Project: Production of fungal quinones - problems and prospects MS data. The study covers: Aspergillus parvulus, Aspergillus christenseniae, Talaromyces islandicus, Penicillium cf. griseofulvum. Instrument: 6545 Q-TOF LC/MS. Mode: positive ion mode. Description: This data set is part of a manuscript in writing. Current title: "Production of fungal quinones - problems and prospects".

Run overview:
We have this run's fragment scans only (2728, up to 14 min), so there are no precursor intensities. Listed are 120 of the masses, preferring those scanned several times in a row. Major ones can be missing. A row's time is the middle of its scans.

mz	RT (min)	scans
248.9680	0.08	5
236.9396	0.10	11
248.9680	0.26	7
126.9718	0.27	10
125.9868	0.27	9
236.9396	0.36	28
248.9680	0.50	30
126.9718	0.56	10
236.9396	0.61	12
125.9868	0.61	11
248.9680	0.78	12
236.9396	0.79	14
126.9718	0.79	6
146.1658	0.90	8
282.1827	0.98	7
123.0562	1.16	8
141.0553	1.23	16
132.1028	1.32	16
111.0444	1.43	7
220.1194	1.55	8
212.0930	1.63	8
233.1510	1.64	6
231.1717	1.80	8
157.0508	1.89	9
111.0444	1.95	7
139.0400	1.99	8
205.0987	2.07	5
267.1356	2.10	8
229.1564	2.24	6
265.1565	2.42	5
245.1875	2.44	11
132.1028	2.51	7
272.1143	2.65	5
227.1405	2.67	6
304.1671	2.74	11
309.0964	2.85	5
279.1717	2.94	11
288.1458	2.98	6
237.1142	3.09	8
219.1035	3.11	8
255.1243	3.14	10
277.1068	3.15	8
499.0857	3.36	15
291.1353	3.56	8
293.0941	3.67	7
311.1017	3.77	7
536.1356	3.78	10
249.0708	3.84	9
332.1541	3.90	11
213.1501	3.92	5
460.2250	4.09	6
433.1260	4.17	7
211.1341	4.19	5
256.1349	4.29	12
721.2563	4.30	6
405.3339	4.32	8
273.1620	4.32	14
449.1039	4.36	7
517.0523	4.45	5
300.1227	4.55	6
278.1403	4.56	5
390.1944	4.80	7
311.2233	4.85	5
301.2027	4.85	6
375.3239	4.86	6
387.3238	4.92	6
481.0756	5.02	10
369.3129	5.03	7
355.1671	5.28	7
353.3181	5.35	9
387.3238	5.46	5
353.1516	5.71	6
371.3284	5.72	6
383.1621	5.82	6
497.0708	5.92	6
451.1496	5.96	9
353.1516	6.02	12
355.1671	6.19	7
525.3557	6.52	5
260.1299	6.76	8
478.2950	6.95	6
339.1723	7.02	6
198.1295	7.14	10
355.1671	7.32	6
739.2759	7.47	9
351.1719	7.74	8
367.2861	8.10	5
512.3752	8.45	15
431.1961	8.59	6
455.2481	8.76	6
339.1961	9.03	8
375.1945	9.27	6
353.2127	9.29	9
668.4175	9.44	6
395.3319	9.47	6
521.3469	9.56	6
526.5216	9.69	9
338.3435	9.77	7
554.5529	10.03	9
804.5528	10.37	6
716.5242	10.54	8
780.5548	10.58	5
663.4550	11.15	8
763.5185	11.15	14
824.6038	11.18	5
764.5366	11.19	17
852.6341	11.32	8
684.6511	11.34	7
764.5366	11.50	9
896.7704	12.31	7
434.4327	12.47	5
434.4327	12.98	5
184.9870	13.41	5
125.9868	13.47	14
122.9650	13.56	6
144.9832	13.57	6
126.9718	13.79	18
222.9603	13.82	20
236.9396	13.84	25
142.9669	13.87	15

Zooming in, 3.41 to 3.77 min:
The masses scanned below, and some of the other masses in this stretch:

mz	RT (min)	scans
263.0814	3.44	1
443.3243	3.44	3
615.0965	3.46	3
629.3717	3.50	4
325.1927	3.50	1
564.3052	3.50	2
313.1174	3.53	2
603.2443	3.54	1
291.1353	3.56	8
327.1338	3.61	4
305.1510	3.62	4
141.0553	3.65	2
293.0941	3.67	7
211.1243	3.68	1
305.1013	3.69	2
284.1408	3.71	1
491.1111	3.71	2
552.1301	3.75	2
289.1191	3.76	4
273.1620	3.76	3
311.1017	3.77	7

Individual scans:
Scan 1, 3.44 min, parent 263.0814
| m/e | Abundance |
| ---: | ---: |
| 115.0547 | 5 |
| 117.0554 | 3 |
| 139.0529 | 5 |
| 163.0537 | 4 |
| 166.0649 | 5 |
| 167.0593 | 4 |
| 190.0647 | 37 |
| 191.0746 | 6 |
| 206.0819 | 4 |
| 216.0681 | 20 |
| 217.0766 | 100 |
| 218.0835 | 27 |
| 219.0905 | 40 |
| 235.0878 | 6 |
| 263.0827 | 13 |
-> Tentative composition C16H11N2O2+. Estimated probability 0.66.
Fragment ions: 263.0827 = C16H11N2O2+ precursor; 219.0905 = C15H11N2+ (loss of CO2); 218.0835 = C15H10N2+•; 217.0766 = C15H9N2+ (loss of CH2O2); 216.0681 = C15H8N2+•; 190.0647 = C14H8N+ (loss of C2H3NO2); 166.0649 = C12H8N+ (loss of C4H3NO2); 163.0537 = C13H7+ (loss of C3H4N2O2); 139.0529 = C11H7+ (loss of C5H4N2O2); 115.0547 = C9H7+ (loss of C7H4N2O2)

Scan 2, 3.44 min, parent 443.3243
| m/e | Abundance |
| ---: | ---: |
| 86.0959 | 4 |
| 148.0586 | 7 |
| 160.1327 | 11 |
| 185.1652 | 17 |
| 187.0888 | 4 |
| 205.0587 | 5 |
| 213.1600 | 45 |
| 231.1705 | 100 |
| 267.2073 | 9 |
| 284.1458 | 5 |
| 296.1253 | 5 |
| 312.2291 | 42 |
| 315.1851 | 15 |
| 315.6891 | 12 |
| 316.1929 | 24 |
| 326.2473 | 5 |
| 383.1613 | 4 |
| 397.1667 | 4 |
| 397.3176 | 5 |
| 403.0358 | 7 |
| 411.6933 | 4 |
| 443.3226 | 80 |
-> Likely formula C22H42N4O5 ([M+H]+, ion C22H43N4O5+). Estimated probability 0.93.
Fragment ions: 443.3226 = C22H43N4O5+ precursor; 397.3176 = C21H41N4O3+ (loss of CH2O2); 267.2073 = C15H27N2O2+ (loss of C7H16N2O3); 231.1705 = C11H23N2O3+; 213.1600 = C11H21N2O2+; 185.1652 = C10H21N2O+; 160.1327 = C8H18NO2+

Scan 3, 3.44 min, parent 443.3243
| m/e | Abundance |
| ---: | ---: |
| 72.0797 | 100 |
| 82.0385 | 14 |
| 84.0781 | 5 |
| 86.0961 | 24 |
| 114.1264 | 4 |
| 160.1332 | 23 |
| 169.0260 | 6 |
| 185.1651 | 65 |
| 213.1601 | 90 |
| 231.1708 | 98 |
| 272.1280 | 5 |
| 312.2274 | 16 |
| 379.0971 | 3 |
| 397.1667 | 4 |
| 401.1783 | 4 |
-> Likely formula C22H42N4O5 ([M+H]+, ion C22H43N4O5+). Estimated probability 0.96.
Fragment ions: 312.2274 = C16H30N3O3+ (loss of C6H13NO2); 231.1708 = C11H23N2O3+; 213.1601 = C11H21N2O2+; 185.1651 = C10H21N2O+; 160.1332 = C8H18NO2+; 114.1264 = C7H16N+; 86.0961 = C5H12N+; 72.0797 = C4H10N+
Ranked candidates for C22H42N4O5 [M+H]+: 0.11 CC(C)CC(NC(=O)C(NC(=O)C(CC(C)C)NC(=O)C(N)C(C)C)C(C)C)C(=O)O; 0.89 other

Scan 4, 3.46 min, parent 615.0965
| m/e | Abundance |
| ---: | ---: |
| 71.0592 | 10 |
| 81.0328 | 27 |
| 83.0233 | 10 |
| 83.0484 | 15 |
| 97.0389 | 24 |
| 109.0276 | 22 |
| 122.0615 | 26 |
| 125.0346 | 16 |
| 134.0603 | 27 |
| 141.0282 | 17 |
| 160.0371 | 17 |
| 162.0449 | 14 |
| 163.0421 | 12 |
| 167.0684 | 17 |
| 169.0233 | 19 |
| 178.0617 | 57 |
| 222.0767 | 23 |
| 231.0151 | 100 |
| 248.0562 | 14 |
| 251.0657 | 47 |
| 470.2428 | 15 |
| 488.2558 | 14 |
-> Small ions: 169.0233 C6H5N2O4+, 141.0282 C5H5N2O3+, 97.0389 C4H5N2O+, 83.0233 C3H3N2O+. No formula scored well. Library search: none.

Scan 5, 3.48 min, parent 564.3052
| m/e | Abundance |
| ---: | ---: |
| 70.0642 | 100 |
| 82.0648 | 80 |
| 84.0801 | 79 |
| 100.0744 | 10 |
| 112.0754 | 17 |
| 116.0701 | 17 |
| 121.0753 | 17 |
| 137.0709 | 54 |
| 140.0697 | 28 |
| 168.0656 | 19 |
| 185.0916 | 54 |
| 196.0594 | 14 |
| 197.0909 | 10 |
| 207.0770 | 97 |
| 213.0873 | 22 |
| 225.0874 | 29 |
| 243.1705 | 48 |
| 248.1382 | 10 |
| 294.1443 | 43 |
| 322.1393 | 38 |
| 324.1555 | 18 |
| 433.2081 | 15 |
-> [M+H]+ of C27H41N5O8; a weak lead is CCC(C)C1NC(=O)C2CCCCN2C(=O)C2CCCN2C(=O)CC(C(=O)O)NC(=O)C2CC(CCN2)OC1=O or something close to it. Estimated probability 0.51.
Fragment ions: 433.2081 = C21H29N4O6+ (loss of C6H13NO2); 324.1555 = C15H22N3O5+; 322.1393 = C15H20N3O5+; 294.1443 = C14H20N3O4+; 248.1382 = C13H18N3O2+; 243.1705 = C12H23N2O3+; 225.0874 = C10H13N2O4+; 213.0873 = C9H13N2O4+; 207.0770 = C10H11N2O3+; 197.0909 = C9H13N2O3+; 196.0594 = C9H10NO4+; 185.0916 = C8H13N2O3+; 168.0656 = C8H10NO3+; 140.0697 = C7H10NO2+; 137.0709 = C7H9N2O+; 121.0753 = C7H9N2+; 116.0701 = C5H10NO2+; 112.0754 = C6H10NO+; 84.0801 = C5H10N+; 82.0648 = C5H8N+; 70.0642 = C4H8N+
Ranked candidates for C27H41N5O8 [M+H]+: 0.23 CCC(C)C1NC(=O)C2CCCCN2C(=O)C2CCCN2C(=O)CC(C(=O)O)NC(=O)C2CC(CCN2)OC1=O; 0.77 other

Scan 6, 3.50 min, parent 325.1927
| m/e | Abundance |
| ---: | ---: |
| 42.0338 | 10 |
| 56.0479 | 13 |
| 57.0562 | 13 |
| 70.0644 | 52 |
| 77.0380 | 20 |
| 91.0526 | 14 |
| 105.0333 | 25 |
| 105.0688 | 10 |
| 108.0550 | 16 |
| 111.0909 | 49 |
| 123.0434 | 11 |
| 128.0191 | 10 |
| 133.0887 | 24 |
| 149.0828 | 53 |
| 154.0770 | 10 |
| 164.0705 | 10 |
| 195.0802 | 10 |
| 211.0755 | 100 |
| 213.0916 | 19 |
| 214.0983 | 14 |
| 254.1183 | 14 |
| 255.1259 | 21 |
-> Tentative formulas, best first: C20H25N2O2+, score 0.82. Under C20H25N2O2+: peaks explained: 254.1183 C16H16NO2+, 213.0916 C14H13O2+, 211.0755 C14H11O2+, 195.0802 C14H11O+, 164.0705 C9H10NO2+, 123.0434 C7H7O2+, 111.0909 C6H11N2+, 105.0688 C8H9+, 105.0333 C7H5O+, 77.0380 C6H5+, 70.0644 C4H8N+, 42.0338 C2H4N+. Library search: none.

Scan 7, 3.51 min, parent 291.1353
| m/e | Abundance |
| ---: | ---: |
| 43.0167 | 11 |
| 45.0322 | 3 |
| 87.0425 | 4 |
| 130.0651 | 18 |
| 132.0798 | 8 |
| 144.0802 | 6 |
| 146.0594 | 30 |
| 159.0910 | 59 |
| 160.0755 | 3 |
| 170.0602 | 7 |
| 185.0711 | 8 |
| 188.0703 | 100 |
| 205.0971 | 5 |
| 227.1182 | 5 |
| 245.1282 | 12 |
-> Likely formula C15H18N2O4 ([M+H]+, ion C15H19N2O4+). Estimated probability 1.00.
Fragment ions: 245.1282 = C14H17N2O2+ (loss of CH2O2); 227.1182 = C14H15N2O+ (loss of CH2O2 + H2O); 205.0971 = C11H13N2O2+ (loss of C4H6O2); 188.0703 = C11H10NO2+ (loss of C4H9NO2); 185.0711 = C11H9N2O+ (loss of C4H10O3); 170.0602 = C11H8NO+ (loss of C4H11NO3); 159.0910 = C10H11N2+ (loss of C5H8O4); 146.0594 = C9H8NO+ (loss of C6H11NO3); 144.0802 = C10H10N+ (loss of C5H9NO4); 132.0798 = C9H10N+ (loss of C6H9NO4); 130.0651 = C9H8N+ (loss of C6H11NO4)
Ranked candidates for C15H18N2O4 [M+H]+: 0.17 3-hydroxybutyroyl tryptophan, CC(O)CC(=O)NC(Cc1c[nH]c2ccccc12)C(=O)O (in silico); 0.83 other

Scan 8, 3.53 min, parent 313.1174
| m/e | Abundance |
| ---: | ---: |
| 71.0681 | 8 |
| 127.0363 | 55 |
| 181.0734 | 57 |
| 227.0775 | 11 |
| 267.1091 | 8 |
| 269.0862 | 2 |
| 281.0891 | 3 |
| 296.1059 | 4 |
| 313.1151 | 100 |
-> Elutes with scan 7, and together they fit one molecule, C15H18N2O4, as [M+H]+ there and [M+Na]+ here. The ion is then C15H18N2NaO4+.
Fragment ions: 281.0891 = C14H14N2NaO3+ (loss of CH4O); 267.1091 = C14H16N2NaO2+ (loss of CH2O2); 227.0775 = C11H12N2NaO2+ (loss of C4H6O2); 181.0734 = C10H10N2Na+ (loss of C5H8O4); 127.0363 = C4H8NaO3+ (loss of C11H10N2O)
Ranked candidates for C15H18N2O4 [M+Na]+: 0.20 3-hydroxybutyroyl tryptophan, CC(O)CC(=O)NC(Cc1c[nH]c2ccccc12)C(=O)O (in silico); 0.80 other

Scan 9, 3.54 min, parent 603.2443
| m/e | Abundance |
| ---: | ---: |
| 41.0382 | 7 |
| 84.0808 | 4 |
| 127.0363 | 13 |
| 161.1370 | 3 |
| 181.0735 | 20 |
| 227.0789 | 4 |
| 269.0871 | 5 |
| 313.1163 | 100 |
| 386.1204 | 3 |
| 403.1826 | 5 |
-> Appears at about the same time as scan 7, and the two masses fit one molecule, C15H18N2O4, as [M+H]+ there and [2M+Na]+ here. The ion is then C30H36N4NaO8+.
Fragment ions: 269.0871 = C10H13N4O5+; 227.0789 = C11H12N2NaO2+; 181.0735 = C10H10N2Na+; 127.0363 = C4H8NaO3+; 41.0382 = C3H5+

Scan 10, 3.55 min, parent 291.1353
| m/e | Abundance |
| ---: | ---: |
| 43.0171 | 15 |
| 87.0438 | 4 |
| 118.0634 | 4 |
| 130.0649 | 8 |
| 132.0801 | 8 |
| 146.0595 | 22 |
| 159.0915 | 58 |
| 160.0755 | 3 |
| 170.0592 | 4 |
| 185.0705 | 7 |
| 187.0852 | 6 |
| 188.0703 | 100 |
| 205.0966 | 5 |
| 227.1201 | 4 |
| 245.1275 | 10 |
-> Level 3: related to the [M+H]+ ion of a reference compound, CCC(=O)NC(Cc1c[nH]c2ccccc12)C(=O)O, with +CH2O (+30.0106 Da). Formula C15H18N2O4, [M+H]+. The formula is firmer than the structure.
Fragment ions: 245.1275 = C14H17N2O2+ (loss of CH2O2); 205.0966 = C11H13N2O2+ (loss of C4H6O2); 188.0703 = C11H10NO2+ (loss of C4H9NO2); 187.0852 = C11H11N2O+ (loss of C4H8O3); 170.0592 = C11H8NO+ (loss of C4H11NO3); 160.0755 = C10H10NO+ (loss of C5H9NO3); 159.0915 = C10H11N2+ (loss of C5H8O4); 146.0595 = C9H8NO+ (loss of C6H11NO3); 132.0801 = C9H10N+ (loss of C6H9NO4); 130.0649 = C9H8N+ (loss of C6H11NO4); 87.0438 = C4H7O2+

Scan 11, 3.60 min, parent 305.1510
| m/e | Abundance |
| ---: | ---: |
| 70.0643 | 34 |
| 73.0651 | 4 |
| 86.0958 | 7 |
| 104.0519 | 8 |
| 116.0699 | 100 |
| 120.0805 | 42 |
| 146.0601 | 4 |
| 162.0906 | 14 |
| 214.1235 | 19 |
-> [M+H]+ of C16H20N2O4; probably CC(=O)NC(Cc1ccccc1)C(=O)N1CCCC1C(=O)O or a near isomer. Estimated probability 0.74. Likely class: Carboxylic acids and derivatives.
Fragment ions: 162.0906 = C10H12NO+ (loss of C6H9NO3); 120.0805 = C8H10N+ (loss of C8H11NO4); 116.0699 = C5H10NO2+ (loss of C11H11NO2); 86.0958 = C5H12N+; 70.0643 = C4H8N+

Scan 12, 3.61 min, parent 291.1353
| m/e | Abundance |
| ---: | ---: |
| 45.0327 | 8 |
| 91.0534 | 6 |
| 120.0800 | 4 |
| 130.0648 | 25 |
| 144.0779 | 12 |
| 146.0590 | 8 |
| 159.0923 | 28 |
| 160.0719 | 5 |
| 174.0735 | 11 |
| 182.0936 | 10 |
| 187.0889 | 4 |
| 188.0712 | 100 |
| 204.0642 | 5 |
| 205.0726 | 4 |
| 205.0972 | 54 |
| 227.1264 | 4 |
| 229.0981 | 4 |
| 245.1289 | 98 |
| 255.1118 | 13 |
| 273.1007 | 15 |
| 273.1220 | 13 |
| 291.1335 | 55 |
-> The ion is C15H19N2O4+. Estimated probability 1.00. Likely class: Carboxylic acids and derivatives.
Fragment ions: 291.1335 = C15H19N2O4+ precursor; 273.1220 = C15H17N2O3+ (loss of H2O); 255.1118 = C15H15N2O2+ (loss of 2 H2O); 245.1289 = C14H17N2O2+ (loss of CH2O2); 205.0972 = C11H13N2O2+ (loss of C4H6O2); 204.0642 = C11H10NO3+ (loss of C4H9NO); 182.0936 = C10H14O3+•; 146.0590 = C9H8NO+ (loss of C6H11NO3); 130.0648 = C9H8N+ (loss of C6H11NO4); 120.0800 = C8H10N+ (loss of C7H9NO4); 91.0534 = C7H7+; 45.0327 = C2H5O+

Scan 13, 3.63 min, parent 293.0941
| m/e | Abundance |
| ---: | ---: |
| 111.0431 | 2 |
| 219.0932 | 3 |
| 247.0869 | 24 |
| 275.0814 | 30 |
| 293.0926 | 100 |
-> Tentative composition C14H14FN2O4+. Estimated probability 0.51.
Fragment ions: 293.0926 = C14H14FN2O4+ precursor; 275.0814 = C14H12FN2O3+ (loss of H2O); 247.0869 = C13H12FN2O2+ (loss of CH2O2); 219.0932 = C12H12FN2O+ (loss of C2H2O3); 111.0431 = C6H7O2+ (loss of C8H7FN2O2)
Ranked candidates for C14H13FN2O4 [M+H]+: 0.16 O=C(O)c1c[nH]c2cc(N3CCOCC3)c(F)cc2c1=O; 0.84 other

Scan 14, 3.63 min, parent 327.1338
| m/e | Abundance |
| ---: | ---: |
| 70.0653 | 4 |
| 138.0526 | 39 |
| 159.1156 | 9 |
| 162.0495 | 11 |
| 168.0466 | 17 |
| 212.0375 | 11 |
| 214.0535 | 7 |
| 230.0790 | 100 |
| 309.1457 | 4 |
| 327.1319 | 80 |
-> Comes out with scan 11, and the two masses fit one molecule, C16H20N2O4, as [M+H]+ there and [M+Na]+ here. [M+Na]+ of C16H20N2O4; a weak lead is CC(=O)NC(Cc1ccccc1)C(=O)N1CCCC1C(=O)O or something close to it. Estimated probability 0.69. Likely class: Carboxylic acids and derivatives.
Fragment ions: 327.1319 = C16H20N2NaO4+ precursor; 230.0790 = C11H13NNaO3+ (loss of C5H7NO); 159.1156 = C12H15+ (loss of C4H5N2NaO4); 138.0526 = C5H9NNaO2+ (loss of C11H11NO2)

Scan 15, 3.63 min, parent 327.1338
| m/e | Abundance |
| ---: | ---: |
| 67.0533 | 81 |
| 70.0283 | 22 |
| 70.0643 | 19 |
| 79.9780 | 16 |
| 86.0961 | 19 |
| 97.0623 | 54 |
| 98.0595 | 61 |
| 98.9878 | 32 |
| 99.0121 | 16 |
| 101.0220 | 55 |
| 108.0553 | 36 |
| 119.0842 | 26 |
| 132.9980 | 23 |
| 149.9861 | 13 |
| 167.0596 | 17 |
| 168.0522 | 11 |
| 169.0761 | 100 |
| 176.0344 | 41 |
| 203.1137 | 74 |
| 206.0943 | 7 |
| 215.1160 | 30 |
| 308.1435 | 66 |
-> Appears at about the same time as scan 11, and the two masses fit one molecule, C16H20N2O4, as [M+H]+ there and [M+Na]+ here. [M+Na]+ of C16H20N2O4; a weak lead is CC(=O)NC(Cc1ccccc1)C(=O)N1CCCC1C(=O)O or something close to it. A better scan would help confirm this. Estimated probability 0.67.
Fragment ions: 215.1160 = C11H16N2NaO+ (loss of C5H4O3); 206.0943 = C13H13NNa+ (loss of C3H7NO4); 176.0344 = C9H6NO3+ (loss of C7H14NNaO); 169.0761 = C11H9N2+ (loss of C5H11NaO4); 168.0522 = C7H8N2O3+•; 167.0596 = C11H7N2+; 98.0595 = C5H8NO+; 97.0623 = C4H10NaO+; 86.0961 = C5H12N+; 70.0643 = C4H8N+; 70.0283 = C3H4NO+; 67.0533 = C5H7+

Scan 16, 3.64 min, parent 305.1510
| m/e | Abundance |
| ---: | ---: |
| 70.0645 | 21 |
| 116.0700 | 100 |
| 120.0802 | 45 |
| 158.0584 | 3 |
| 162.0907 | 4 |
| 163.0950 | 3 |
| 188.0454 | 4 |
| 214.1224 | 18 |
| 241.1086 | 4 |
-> [M+H]+ of C16H20N2O4; probably CC(=O)NC(Cc1ccccc1)C(=O)N1CCCC1C(=O)O or a near isomer. Estimated probability 0.73. Likely class: Carboxylic acids and derivatives.
Fragment ions: 214.1224 = C14H16NO+ (loss of C2H5NO3); 162.0907 = C10H12NO+ (loss of C6H9NO3); 120.0802 = C8H10N+ (loss of C8H11NO4); 116.0700 = C5H10NO2+ (loss of C11H11NO2); 70.0645 = C4H8N+

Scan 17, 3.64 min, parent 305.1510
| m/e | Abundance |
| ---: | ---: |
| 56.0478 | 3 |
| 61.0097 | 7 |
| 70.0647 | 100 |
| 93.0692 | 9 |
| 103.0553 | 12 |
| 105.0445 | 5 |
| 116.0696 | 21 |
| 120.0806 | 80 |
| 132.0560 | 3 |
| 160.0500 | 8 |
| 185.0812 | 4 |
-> [M+H]+ of C16H20N2O4; a weak lead is CC(=O)NC(Cc1ccccc1)C(=O)N1CCCC1C(=O)O or something close to it. Estimated probability 0.60. Likely class: Carboxylic acids and derivatives.
Fragment ions: 185.0812 = C9H13O4+ (loss of C7H8N2); 120.0806 = C8H10N+ (loss of C8H11NO4); 116.0696 = C5H10NO2+ (loss of C11H11NO2); 105.0445 = C6H5N2+; 93.0692 = C7H9+; 70.0647 = C4H8N+

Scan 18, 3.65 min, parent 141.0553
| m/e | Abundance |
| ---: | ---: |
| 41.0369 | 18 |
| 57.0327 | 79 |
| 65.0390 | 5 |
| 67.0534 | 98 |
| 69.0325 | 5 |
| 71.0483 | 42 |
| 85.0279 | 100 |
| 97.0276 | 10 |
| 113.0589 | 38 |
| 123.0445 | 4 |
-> Likely formula C7H8O3 ([M+H]+, ion C7H9O3+). Estimated probability 0.85.
Fragment ions: 123.0445 = C7H7O2+ (loss of H2O); 113.0589 = C6H9O2+ (loss of CO); 97.0276 = C5H5O2+ (loss of C2H4O); 85.0279 = C4H5O2+ (loss of C3H4O); 71.0483 = C4H7O+ (loss of C3H2O2); 69.0325 = C4H5O+ (loss of C3H4O2); 67.0534 = C5H7+ (loss of C2H2O3); 65.0390 = C5H5+ (loss of C2H4O3); 57.0327 = C3H5O+ (loss of C4H4O2)

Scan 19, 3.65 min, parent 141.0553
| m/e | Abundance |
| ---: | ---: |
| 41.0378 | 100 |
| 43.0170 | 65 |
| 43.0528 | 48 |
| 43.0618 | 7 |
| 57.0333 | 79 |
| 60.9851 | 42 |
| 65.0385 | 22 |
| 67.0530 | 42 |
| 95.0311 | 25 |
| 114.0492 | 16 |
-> Tentative composition C7H9O3+. Estimated probability 0.89.
Fragment ions: 65.0385 = C5H5+ (loss of C2H4O3); 57.0333 = C3H5O+ (loss of C4H4O2); 43.0170 = C2H3O+ (loss of C5H6O2); 41.0378 = C3H5+ (loss of C4H4O3)

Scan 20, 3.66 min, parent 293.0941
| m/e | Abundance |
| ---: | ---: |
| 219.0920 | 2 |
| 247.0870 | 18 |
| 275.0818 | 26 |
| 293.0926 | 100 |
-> Tentative composition C14H14FN2O4+. Estimated probability 0.51.
Fragment ions: 293.0926 = C14H14FN2O4+ precursor; 275.0818 = C14H12FN2O3+ (loss of H2O); 247.0870 = C13H12FN2O2+ (loss of CH2O2); 219.0920 = C12H12FN2O+ (loss of C2H2O3)
Ranked candidates for C14H13FN2O4 [M+H]+: 0.16 O=C(O)c1c[nH]c2cc(N3CCOCC3)c(F)cc2c1=O; 0.84 other

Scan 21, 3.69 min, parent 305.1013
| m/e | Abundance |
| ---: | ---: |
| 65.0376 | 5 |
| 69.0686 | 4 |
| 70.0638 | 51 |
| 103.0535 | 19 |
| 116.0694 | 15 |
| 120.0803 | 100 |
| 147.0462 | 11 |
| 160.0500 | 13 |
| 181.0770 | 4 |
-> Small ions: 120.0803 C8H10N+, 116.0694 C5H10NO2+, 103.0535 C8H7+. Possible markers: 120.0803 (phenylalanine immonium). No formula scored well. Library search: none.

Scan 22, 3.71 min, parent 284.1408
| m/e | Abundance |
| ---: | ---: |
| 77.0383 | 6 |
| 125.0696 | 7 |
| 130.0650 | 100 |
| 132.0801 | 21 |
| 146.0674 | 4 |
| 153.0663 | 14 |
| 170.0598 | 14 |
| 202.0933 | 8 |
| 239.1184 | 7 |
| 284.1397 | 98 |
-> Neutral formula C16H17N3O2 ([M+H]+); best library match cyclo(L-Trp-L-Pro), SMILES O=C1NC(Cc2c[nH]c3ccccc23)C(=O)N2CCCC12.
Fragment ions: 284.1397 = C16H18N3O2+ precursor; 239.1184 = C15H15N2O+ (loss of CH3NO); 170.0598 = C11H8NO+ (loss of C5H10N2O); 153.0663 = C7H9N2O2+ (*C1NC(=O)C2CCCN2C1=O); 132.0801 = C9H10N+ (*Cc1c[nH]c2ccccc12); 130.0650 = C9H8N+ indolylmethyl (quinolinium); 125.0696 = C6H9N2O+ (loss of C10H9NO)

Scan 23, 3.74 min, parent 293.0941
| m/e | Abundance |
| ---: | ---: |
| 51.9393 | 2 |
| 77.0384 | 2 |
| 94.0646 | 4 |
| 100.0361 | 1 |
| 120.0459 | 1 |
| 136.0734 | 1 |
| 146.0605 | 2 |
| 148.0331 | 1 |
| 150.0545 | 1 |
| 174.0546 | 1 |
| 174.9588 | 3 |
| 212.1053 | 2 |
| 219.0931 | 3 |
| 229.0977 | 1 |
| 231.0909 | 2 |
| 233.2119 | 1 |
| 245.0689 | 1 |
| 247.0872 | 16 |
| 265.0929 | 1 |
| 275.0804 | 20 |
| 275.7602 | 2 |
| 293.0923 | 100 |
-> Tentative composition C14H14FN2O4+. Estimated probability 0.51.
Fragment ions: 293.0923 = C14H14FN2O4+ precursor; 275.0804 = C14H12FN2O3+ (loss of H2O); 247.0872 = C13H12FN2O2+ (loss of CH2O2); 231.0909 = C13H12FN2O+ (loss of CH2O3); 219.0931 = C12H12FN2O+ (loss of C2H2O3); 212.1053 = C14H14NO+ (loss of FNO3); 174.0546 = C10H8NO2+ (loss of C4H6FNO2); 150.0545 = C8H8NO2+ (loss of C6H6FNO2); 120.0459 = C4H7FNO2+ (loss of C10H7NO2); 94.0646 = C6H8N+ (loss of C8H6FNO4); 77.0384 = C6H5+
Ranked candidates for C14H13FN2O4 [M+H]+: 0.15 O=C(O)c1c[nH]c2cc(N3CCOCC3)c(F)cc2c1=O; 0.85 other

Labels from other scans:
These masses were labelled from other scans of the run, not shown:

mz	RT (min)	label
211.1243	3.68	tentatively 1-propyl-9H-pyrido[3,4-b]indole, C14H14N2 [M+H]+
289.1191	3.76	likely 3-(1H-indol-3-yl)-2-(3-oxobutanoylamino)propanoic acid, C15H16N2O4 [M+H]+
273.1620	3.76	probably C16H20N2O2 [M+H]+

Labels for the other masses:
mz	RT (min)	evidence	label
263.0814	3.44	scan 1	tentatively C16H11N2O2+
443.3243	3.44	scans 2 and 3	probably C22H42N4O5 [M+H]+
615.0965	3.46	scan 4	unlabelled
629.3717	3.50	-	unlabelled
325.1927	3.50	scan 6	unlabelled
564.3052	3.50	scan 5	tentatively CCC(C)C1NC(=O)C2CCCCN2C(=O)C2CCCN2C(=O)CC(C(=O)O)NC(=O)C2CC(CCN2)OC1=O or an isomer, C27H41N5O8 [M+H]+
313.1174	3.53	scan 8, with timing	probably [M+Na]+ of the molecule that gives 291.1353 (C15H18N2O4)
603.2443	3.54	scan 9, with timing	probably [2M+Na]+ of the molecule that gives 291.1353 (C15H18N2O4)
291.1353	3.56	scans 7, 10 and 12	probably C15H18N2O4 [M+H]+
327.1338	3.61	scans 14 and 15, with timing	probably [M+Na]+ of the molecule that gives 305.1510 (likely CC(=O)NC(Cc1ccccc1)C(=O)N1CCCC1C(=O)O or an isomer)
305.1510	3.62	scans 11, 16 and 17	likely CC(=O)NC(Cc1ccccc1)C(=O)N1CCCC1C(=O)O or an isomer, C16H20N2O4 [M+H]+
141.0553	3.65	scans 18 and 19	probably C7H8O3 [M+H]+
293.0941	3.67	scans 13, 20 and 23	tentatively C14H14FN2O4+
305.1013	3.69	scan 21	unlabelled
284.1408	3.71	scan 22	putatively cyclo(L-Trp-L-Pro), C16H17N3O2 [M+H]+
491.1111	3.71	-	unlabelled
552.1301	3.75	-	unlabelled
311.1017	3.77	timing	probably [M+Na]+ of the molecule that gives 289.1191 (C15H16N2O4)

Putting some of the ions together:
- At 3.56 min, 3 masses probably come from one molecule, C15H18N2O4: 291.1353 [M+H]+, 313.1174 [M+Na]+ and 603.2443 [2M+Na]+.
- At 3.62 min, 2 masses probably come from one molecule, likely CC(=O)NC(Cc1ccccc1)C(=O)N1CCCC1C(=O)O or an isomer (C16H20N2O4): 305.1510 [M+H]+ and 327.1338 [M+Na]+.
- At 3.76 min, 2 masses probably come from one molecule, likely 3-(1H-indol-3-yl)-2-(3-oxobutanoylamino)propanoic acid (C15H16N2O4): 289.1191 [M+H]+ and 311.1017 [M+Na]+.